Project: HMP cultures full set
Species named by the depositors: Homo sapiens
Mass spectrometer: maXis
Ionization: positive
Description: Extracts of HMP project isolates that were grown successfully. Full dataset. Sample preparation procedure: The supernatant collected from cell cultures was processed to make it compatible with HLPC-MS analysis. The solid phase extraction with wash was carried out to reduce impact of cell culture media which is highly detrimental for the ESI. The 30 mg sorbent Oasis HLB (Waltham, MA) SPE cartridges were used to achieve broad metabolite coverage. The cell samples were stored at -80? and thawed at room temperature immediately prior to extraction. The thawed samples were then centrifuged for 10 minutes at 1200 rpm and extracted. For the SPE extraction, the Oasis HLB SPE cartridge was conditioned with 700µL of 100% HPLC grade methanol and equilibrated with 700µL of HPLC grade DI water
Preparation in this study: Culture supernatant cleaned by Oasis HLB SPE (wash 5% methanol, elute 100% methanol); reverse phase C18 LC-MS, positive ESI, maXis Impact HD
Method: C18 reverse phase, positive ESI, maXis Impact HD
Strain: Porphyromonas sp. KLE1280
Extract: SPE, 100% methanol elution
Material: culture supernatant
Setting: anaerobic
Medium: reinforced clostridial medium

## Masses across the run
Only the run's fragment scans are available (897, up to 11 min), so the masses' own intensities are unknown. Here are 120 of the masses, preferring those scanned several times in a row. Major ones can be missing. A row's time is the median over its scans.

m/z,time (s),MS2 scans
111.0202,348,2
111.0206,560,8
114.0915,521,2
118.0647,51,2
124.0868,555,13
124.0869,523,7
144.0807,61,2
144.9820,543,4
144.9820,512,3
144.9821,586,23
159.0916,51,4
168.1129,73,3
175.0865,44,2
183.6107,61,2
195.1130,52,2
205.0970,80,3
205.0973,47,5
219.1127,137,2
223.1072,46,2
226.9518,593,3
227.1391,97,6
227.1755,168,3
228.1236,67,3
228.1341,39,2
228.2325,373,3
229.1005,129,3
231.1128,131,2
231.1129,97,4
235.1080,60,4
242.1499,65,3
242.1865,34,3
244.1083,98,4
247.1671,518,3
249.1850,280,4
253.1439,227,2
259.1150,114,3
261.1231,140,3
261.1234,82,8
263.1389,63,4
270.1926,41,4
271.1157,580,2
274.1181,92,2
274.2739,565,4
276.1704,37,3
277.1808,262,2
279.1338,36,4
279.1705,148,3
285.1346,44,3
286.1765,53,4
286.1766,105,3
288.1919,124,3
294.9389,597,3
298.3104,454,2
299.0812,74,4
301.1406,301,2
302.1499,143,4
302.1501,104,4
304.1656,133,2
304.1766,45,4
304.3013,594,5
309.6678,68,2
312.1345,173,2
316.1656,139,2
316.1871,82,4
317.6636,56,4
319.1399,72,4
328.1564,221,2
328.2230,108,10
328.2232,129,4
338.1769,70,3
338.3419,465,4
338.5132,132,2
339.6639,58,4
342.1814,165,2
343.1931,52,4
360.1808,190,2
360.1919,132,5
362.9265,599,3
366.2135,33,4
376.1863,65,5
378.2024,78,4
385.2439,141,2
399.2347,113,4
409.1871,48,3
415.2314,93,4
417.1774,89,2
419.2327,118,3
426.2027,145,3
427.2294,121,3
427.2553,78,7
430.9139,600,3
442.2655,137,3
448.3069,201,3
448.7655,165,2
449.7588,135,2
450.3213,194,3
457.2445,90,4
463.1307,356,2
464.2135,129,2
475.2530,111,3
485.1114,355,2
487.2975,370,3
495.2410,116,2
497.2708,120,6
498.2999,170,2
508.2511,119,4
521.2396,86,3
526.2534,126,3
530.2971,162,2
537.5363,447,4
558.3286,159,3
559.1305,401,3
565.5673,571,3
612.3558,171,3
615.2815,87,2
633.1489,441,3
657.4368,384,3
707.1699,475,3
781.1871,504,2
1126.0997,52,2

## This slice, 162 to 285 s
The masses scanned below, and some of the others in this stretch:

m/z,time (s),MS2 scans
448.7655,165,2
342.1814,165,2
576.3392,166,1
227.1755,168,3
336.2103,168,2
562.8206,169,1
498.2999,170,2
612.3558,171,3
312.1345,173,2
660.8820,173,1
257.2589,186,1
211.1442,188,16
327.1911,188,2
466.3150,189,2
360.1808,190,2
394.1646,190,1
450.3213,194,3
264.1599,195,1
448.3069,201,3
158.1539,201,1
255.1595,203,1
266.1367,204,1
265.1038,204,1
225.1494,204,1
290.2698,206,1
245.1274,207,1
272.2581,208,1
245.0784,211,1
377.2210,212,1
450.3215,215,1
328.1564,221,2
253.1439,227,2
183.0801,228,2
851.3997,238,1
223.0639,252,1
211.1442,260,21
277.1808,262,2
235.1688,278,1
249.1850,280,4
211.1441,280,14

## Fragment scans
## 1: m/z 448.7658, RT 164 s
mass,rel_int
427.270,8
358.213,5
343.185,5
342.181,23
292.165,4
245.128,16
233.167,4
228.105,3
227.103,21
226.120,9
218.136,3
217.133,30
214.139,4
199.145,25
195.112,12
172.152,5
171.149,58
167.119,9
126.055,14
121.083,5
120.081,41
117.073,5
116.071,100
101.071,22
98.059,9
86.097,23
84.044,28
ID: Low-mass fragments fit 167.119 C9H15N2O+, 120.081 C8H10N+, 116.071 C5H10NO2+, 101.071 C4H9N2O+, 86.097 C5H12N+, 84.044 C4H6NO+.

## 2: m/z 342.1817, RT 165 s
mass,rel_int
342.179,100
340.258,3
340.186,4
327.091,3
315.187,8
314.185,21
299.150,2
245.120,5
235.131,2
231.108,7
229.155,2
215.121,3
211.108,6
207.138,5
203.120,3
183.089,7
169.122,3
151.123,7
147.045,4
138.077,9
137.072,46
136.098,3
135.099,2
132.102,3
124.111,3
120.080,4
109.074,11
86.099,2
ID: Likely formula C19H23N3O3 ([M+H]+, ion C19H24N3O3+). This scan alone may not settle the call.
Fragment ions:
- 342.179 = C19H24N3O3+ (precursor)
- 314.185 = C18H24N3O2+
- 235.131 = C14H19O3+
- 211.108 = C10H15N2O3+
- 207.138 = C13H19O2+
- 183.089 = C9H13NO3+•
- 169.122 = C10H17O2+
- 151.123 = C9H15N2+
- 147.045 = C9H7O2+
- 137.072 = C7H9N2O+
- 136.098 = C5H14NO3+
- 132.102 = C6H14NO2+
- 124.111 = C8H14N+
- 120.080 = C8H10N+

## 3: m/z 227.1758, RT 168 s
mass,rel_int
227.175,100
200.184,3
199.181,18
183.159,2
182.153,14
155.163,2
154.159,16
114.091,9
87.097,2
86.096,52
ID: [M+H]+ of C12H22N2O2; a weak lead is Cyclo(L-leucyl-leucyl), CC(C)CC1NC(=O)C(CC(C)C)NC1=O or something close to it. Class: Carboxylic acids and derivatives.
Fragment ions:
- 227.175 = C12H23N2O2+ (precursor)
- 199.181 = C11H23N2O+
- 182.153 = C11H20NO+
- 154.159 = C10H20N+
- 114.091 = C6H12NO+
- 86.096 = C5H12N+

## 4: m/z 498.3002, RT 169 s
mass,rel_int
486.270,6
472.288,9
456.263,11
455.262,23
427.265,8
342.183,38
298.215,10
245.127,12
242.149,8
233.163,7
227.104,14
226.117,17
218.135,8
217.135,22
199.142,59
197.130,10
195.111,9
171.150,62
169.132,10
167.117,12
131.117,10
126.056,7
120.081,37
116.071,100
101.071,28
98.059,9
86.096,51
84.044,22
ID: Low-mass fragments fit 171.150 C9H19N2O+, 120.081 C8H10N+, 116.071 C5H10NO2+, 101.071 C4H9N2O+, 86.096 C5H12N+, 84.044 C4H6NO+.

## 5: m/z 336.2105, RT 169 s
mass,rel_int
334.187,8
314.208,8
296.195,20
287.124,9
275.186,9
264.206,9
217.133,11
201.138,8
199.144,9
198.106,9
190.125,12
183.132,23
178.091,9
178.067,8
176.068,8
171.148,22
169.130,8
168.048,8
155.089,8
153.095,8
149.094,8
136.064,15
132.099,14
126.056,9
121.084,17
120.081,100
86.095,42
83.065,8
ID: Low-mass fragments fit 120.081 C8H10N+, 86.095 C5H12N+. Candidate ion formulas, none certain: C18H30N3OS+ 0.11.

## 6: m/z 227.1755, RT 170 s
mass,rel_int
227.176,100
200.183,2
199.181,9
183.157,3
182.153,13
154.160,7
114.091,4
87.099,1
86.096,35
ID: [M+H]+ of C12H22N2O2; a weak lead is Cyclo(L-leucyl-leucyl), CC(C)CC1NC(=O)C(CC(C)C)NC1=O or something close to it. Class: Carboxylic acids and derivatives.
Fragment ions:
- 227.176 = C12H23N2O2+ (precursor)
- 199.181 = C11H23N2O+
- 182.153 = C11H20NO+
- 114.091 = C6H12NO+
- 86.096 = C5H12N+

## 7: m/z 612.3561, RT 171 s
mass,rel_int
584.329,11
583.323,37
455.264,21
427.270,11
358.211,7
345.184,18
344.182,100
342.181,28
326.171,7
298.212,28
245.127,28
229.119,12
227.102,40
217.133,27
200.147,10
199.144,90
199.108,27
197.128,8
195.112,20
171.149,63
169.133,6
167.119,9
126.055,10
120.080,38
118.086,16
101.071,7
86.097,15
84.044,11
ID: Low-mass fragments fit 120.080 C8H10N+, 118.086 C5H12NO2+, 101.071 C4H9N2O+, 86.097 C5H12N+, 84.044 C4H6NO+.

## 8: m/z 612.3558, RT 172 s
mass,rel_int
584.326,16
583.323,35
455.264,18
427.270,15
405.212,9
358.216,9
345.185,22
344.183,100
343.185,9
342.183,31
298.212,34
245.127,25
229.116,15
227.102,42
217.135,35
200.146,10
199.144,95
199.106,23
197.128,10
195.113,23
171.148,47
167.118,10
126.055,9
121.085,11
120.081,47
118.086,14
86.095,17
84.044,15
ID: Low-mass fragments fit 167.118 C9H15N2O+, 120.081 C8H10N+, 118.086 C5H12NO2+, 86.095 C5H12N+, 84.044 C4H6NO+.

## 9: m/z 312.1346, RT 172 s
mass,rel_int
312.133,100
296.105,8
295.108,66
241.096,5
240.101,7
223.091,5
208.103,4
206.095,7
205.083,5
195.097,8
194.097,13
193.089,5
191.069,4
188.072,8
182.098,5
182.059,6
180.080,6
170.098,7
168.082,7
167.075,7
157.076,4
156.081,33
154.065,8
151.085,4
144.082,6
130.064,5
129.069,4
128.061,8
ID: Likely formula C17H17N3O3 ([M+H]+, ion C17H18N3O3+). This scan alone may not settle the call.
Fragment ions:
- 312.133 = C17H18N3O3+ (precursor)
- 295.108 = C17H15N2O3+
- 241.096 = C14H13N2O2+
- 240.101 = C15H14NO2+
- 206.095 = C15H12N+
- 191.069 = C11H11O3+
- 182.059 = C12H8NO+
- 180.080 = C13H10N+
- 157.076 = C10H9N2+
- 156.081 = C11H10N+
- 154.065 = C11H8N+
- 151.085 = C8H11N2O+
- 130.064 = C9H8N+
- 129.069 = C10H9+
- 128.061 = C10H8+•

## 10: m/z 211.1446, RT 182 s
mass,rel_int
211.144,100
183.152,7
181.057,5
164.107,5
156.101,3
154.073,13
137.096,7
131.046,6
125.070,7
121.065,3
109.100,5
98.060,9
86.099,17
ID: Likely formula C11H18N2O2 ([M+H]+, ion C11H19N2O2+).
Structure candidates for C11H18N2O2 [M+H]+, most likely first:
- Cyclo(proline-leucine), CC(C)CC1NC(=O)C2CCCN2C1=O, p=0.25
- other, p=0.75
Fragment ions:
- 211.144 = C11H19N2O2+ (precursor)
- 164.107 = C10H14NO+
- 156.101 = C8H14NO2+
- 154.073 = C7H10N2O2+•
- 137.096 = C9H13O+
- 125.070 = C6H9N2O+
- 121.065 = C8H9O+
- 109.100 = C8H13+
- 98.060 = C5H8NO+

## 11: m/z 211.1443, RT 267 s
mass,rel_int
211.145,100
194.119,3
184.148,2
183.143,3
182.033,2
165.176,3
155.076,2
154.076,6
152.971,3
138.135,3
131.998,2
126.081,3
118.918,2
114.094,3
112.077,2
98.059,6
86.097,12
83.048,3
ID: [M+H]+ of C11H18N2O2; a weak lead is Cyclo(proline-leucine), CC(C)CC1NC(=O)C2CCCN2C1=O or something close to it.

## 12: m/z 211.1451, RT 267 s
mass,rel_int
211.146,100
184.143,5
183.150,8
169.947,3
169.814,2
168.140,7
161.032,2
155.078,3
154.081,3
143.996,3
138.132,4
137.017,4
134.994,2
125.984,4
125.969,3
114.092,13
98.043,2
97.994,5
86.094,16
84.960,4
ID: Losses from the precursor: CO to 183.150. Low-mass fragments fit 114.092 C6H12NO+.

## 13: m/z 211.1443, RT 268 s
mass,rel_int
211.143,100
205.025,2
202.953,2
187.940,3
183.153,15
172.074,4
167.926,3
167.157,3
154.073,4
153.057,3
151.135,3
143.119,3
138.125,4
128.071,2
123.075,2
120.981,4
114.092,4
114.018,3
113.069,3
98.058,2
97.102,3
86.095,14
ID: The ion is C11H19N2O2+.

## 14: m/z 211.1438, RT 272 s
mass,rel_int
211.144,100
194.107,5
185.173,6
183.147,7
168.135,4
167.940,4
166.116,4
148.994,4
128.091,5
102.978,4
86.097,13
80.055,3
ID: Likely formula C11H18N2O2 ([M+H]+, ion C11H19N2O2+).

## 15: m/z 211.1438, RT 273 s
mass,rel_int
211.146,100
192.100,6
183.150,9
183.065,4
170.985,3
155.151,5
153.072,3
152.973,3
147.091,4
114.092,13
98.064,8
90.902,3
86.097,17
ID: Losses from the precursor: CO to 183.150. Low-mass fragments fit 114.092 C6H12NO+, 86.097 C5H12N+. Candidate ion formulas, none certain: C11H19N2O2+ 0.32.

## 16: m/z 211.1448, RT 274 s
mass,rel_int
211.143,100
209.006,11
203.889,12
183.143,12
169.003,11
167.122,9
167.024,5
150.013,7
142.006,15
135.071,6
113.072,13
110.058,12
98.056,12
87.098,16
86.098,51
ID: The ion is C11H19N2O2+. This scan alone may not settle the call. Some main peaks are unassigned, so the spectrum may be mixed.

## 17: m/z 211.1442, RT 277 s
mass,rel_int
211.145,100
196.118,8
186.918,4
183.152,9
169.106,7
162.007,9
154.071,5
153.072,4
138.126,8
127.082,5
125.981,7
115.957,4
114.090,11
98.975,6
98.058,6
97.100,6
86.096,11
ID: [M+H]+ of C11H18N2O2; a weak lead is Cyclo(proline-leucine), CC(C)CC1NC(=O)C2CCCN2C1=O or something close to it.

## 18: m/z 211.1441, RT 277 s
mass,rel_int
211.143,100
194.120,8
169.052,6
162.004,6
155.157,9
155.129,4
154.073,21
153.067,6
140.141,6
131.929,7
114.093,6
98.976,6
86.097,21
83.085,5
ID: Likely formula C11H18N2O2 ([M+H]+, ion C11H19N2O2+).

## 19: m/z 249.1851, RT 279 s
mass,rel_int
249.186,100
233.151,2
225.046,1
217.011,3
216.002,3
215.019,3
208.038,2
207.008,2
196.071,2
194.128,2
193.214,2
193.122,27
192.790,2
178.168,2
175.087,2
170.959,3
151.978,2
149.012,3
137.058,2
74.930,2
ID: Likely formula C16H24O2 ([M+H]+, ion C16H25O2+).
Structure candidates for C16H24O2 [M+H]+, most likely first:
- 3',5'-Bis(tert-butyl)-4'-hydroxyacetophenone, CC(=O)c1cc(C(C)(C)C)c(O)c(C(C)(C)C)c1, p=0.14
- 2-methoxy-4-(2,2,5-trimethylhex-4-en-3-yl)phenol, COc1cc(C(C=C(C)C)C(C)(C)C)ccc1O, p=0.11
- 8-tert-butyl-2,2,5-trimethyl-3,4-dihydrochromen-6-ol, Cc1c(O)cc(C(C)(C)C)c2c1CCC(C)(C)O2, p=0.04
- other, p=0.71
Fragment ions:
- 249.186 = C16H25O2+ (precursor)
- 233.151 = C15H21O2+
- 193.122 = C12H17O2+
- 137.058 = C8H9O2+

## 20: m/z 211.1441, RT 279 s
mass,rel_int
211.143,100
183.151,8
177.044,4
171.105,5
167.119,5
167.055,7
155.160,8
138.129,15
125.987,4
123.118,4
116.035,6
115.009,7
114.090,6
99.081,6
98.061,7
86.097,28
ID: [M+H]+ of C11H18N2O2; a weak lead is Cyclo(proline-leucine), CC(C)CC1NC(=O)C2CCCN2C1=O or something close to it.

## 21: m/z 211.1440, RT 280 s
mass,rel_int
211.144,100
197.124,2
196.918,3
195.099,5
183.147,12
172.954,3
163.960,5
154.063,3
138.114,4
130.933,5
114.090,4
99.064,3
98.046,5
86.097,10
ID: Likely formula C11H18N2O2 ([M+H]+, ion C11H19N2O2+).

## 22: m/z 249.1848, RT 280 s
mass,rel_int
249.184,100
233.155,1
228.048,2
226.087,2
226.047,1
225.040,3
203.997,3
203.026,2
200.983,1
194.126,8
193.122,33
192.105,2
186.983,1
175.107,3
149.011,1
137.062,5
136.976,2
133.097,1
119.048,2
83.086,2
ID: Likely formula C16H24O2 ([M+H]+, ion C16H25O2+). This scan alone may not settle the call.
Fragment ions:
- 249.184 = C16H25O2+ (precursor)
- 193.122 = C12H17O2+
- 119.048 = C8H7O+
- 83.086 = C6H11+

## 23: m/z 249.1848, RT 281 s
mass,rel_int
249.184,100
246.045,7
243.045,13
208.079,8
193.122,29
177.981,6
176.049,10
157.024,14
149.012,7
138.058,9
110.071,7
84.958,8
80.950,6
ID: Ion formula probably C16H25O2+.

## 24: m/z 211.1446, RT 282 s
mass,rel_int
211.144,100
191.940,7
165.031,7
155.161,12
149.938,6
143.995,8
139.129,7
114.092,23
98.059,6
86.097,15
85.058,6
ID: Likely formula C11H18N2O2 ([M+H]+, ion C11H19N2O2+).

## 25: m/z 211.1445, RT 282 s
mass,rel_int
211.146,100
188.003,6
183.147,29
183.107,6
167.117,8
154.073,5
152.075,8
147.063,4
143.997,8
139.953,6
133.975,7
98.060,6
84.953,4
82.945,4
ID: Candidate ion formulas, none certain: C11H19N2O2+ 0.25.

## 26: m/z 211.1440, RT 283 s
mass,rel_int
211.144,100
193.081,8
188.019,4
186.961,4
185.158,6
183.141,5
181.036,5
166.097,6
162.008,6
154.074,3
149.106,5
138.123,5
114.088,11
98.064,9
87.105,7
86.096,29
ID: Likely formula C11H18N2O2 ([M+H]+, ion C11H19N2O2+).

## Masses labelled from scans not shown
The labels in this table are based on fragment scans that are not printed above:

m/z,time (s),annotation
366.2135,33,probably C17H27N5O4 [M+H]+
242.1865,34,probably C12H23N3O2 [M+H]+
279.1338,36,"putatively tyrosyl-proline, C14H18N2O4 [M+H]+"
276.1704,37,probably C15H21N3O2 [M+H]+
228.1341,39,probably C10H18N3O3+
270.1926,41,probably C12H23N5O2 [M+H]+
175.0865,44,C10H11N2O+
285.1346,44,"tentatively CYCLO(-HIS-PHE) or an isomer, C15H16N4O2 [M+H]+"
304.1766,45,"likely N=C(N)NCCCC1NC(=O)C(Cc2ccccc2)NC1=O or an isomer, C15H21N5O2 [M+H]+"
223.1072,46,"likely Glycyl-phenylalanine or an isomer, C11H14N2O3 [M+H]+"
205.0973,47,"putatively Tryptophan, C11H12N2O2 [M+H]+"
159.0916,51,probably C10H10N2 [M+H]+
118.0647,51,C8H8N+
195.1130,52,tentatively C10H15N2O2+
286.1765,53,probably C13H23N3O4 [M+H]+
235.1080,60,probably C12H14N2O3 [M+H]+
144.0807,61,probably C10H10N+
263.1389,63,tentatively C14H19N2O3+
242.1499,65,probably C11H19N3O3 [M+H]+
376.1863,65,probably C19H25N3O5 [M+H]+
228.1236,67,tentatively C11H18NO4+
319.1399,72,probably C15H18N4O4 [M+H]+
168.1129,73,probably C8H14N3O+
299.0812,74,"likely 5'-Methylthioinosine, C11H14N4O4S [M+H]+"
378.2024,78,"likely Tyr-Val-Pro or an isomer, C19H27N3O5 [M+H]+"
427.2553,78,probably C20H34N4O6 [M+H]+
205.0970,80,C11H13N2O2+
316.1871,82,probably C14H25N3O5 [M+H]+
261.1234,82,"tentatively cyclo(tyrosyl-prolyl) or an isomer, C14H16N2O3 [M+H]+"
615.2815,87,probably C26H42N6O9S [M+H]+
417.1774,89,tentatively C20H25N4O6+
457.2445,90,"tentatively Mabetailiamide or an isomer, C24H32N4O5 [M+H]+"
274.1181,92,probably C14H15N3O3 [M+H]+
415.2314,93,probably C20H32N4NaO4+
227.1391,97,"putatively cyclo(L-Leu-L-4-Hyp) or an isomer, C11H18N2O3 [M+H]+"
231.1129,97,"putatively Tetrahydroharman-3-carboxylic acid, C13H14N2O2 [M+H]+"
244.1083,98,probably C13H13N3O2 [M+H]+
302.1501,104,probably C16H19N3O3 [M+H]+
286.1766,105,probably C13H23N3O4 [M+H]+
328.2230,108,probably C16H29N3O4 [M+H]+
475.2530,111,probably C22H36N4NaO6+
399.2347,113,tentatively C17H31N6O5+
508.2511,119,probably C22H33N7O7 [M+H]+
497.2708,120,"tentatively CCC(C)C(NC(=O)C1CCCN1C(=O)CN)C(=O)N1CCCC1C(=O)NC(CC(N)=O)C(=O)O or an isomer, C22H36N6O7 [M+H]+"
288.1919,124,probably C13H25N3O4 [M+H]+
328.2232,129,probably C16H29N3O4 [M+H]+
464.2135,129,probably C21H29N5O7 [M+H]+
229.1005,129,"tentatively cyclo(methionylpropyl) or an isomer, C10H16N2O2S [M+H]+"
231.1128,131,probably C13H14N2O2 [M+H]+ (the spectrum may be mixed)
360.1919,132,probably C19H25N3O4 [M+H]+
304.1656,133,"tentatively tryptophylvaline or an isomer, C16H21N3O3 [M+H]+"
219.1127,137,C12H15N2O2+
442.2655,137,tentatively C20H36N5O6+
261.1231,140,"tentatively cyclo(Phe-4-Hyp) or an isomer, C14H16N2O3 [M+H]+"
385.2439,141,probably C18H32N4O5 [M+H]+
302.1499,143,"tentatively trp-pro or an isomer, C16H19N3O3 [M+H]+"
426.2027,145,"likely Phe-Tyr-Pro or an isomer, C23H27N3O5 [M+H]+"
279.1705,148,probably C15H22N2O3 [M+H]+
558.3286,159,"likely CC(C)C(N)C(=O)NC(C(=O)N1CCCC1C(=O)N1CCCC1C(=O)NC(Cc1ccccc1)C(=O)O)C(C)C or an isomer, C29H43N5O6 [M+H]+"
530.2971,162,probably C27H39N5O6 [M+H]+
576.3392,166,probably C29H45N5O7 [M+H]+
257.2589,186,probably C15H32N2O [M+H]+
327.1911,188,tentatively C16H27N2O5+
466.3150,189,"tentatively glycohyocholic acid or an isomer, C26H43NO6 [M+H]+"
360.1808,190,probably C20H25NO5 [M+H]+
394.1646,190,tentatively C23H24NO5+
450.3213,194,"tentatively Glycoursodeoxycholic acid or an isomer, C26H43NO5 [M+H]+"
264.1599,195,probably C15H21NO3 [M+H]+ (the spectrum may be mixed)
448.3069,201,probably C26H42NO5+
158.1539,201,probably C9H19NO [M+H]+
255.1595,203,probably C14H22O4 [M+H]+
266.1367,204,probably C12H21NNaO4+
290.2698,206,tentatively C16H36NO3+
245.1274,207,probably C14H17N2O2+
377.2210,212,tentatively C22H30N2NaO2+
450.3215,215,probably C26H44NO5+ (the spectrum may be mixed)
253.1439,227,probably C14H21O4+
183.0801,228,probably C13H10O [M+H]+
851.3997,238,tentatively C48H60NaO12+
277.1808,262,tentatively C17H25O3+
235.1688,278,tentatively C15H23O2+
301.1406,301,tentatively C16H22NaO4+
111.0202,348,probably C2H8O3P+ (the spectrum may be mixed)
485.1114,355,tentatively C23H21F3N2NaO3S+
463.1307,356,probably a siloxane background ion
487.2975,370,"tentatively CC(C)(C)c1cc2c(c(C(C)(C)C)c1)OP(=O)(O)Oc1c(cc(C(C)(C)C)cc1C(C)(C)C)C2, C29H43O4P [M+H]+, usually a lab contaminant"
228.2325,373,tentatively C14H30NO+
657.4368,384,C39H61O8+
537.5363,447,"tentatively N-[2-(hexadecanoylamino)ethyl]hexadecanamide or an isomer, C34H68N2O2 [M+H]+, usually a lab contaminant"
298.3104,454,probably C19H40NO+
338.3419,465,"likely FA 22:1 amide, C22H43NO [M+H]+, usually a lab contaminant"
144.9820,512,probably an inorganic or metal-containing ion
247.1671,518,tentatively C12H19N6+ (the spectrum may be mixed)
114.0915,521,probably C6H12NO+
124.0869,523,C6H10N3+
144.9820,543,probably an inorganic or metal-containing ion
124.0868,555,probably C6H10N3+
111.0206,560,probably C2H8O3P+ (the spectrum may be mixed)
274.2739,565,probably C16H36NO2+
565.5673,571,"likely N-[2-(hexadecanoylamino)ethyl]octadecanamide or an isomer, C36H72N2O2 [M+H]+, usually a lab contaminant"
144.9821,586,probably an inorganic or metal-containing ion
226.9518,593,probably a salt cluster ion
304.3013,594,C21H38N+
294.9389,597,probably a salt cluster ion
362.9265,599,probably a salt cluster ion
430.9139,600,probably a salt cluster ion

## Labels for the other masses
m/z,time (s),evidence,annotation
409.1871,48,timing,probably [2M+H]+ of the molecule that gives 205.0973 (putatively Tryptophan)
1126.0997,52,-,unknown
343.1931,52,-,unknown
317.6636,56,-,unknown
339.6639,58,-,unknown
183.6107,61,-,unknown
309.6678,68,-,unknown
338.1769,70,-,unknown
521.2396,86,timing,probably [2M+H]+ of the molecule that gives 261.1234 (tentatively cyclo(tyrosyl-prolyl) or an isomer)
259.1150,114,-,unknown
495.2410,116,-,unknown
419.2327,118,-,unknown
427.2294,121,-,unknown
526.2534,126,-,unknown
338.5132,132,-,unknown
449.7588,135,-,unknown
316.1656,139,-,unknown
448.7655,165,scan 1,unknown
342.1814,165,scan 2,probably C19H23N3O3 [M+H]+
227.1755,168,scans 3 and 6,"tentatively Cyclo(L-leucyl-leucyl) or an isomer, C12H22N2O2 [M+H]+"
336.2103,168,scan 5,unknown
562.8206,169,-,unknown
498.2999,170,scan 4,unknown
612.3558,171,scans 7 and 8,unknown
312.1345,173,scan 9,probably C17H17N3O3 [M+H]+
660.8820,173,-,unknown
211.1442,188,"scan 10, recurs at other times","probably C11H18N2O2 [M+H]+ (perhaps background, or a peak's tail)"
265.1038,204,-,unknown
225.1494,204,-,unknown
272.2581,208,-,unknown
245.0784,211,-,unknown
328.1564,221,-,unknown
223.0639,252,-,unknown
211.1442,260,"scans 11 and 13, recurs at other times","tentatively Cyclo(proline-leucine) or an isomer, C11H18N2O2 [M+H]+ (perhaps background, or a peak's tail)"
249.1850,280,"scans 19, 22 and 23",probably C16H24O2 [M+H]+
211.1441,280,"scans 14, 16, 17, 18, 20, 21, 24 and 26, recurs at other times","tentatively Cyclo(proline-leucine) or an isomer, C11H18N2O2 [M+H]+ (perhaps background, or a peak's tail)"
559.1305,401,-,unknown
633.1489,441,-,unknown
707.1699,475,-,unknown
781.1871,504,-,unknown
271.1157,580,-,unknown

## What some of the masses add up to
- At 47 s, 2 masses probably come from one molecule, putatively Tryptophan (C11H12N2O2): 205.0973 [M+H]+ and 409.1871 [2M+H]+.
- At 82 s, 2 masses probably come from one molecule, tentatively cyclo(tyrosyl-prolyl) or an isomer (C14H16N2O3): 261.1234 [M+H]+ and 521.2396 [2M+H]+.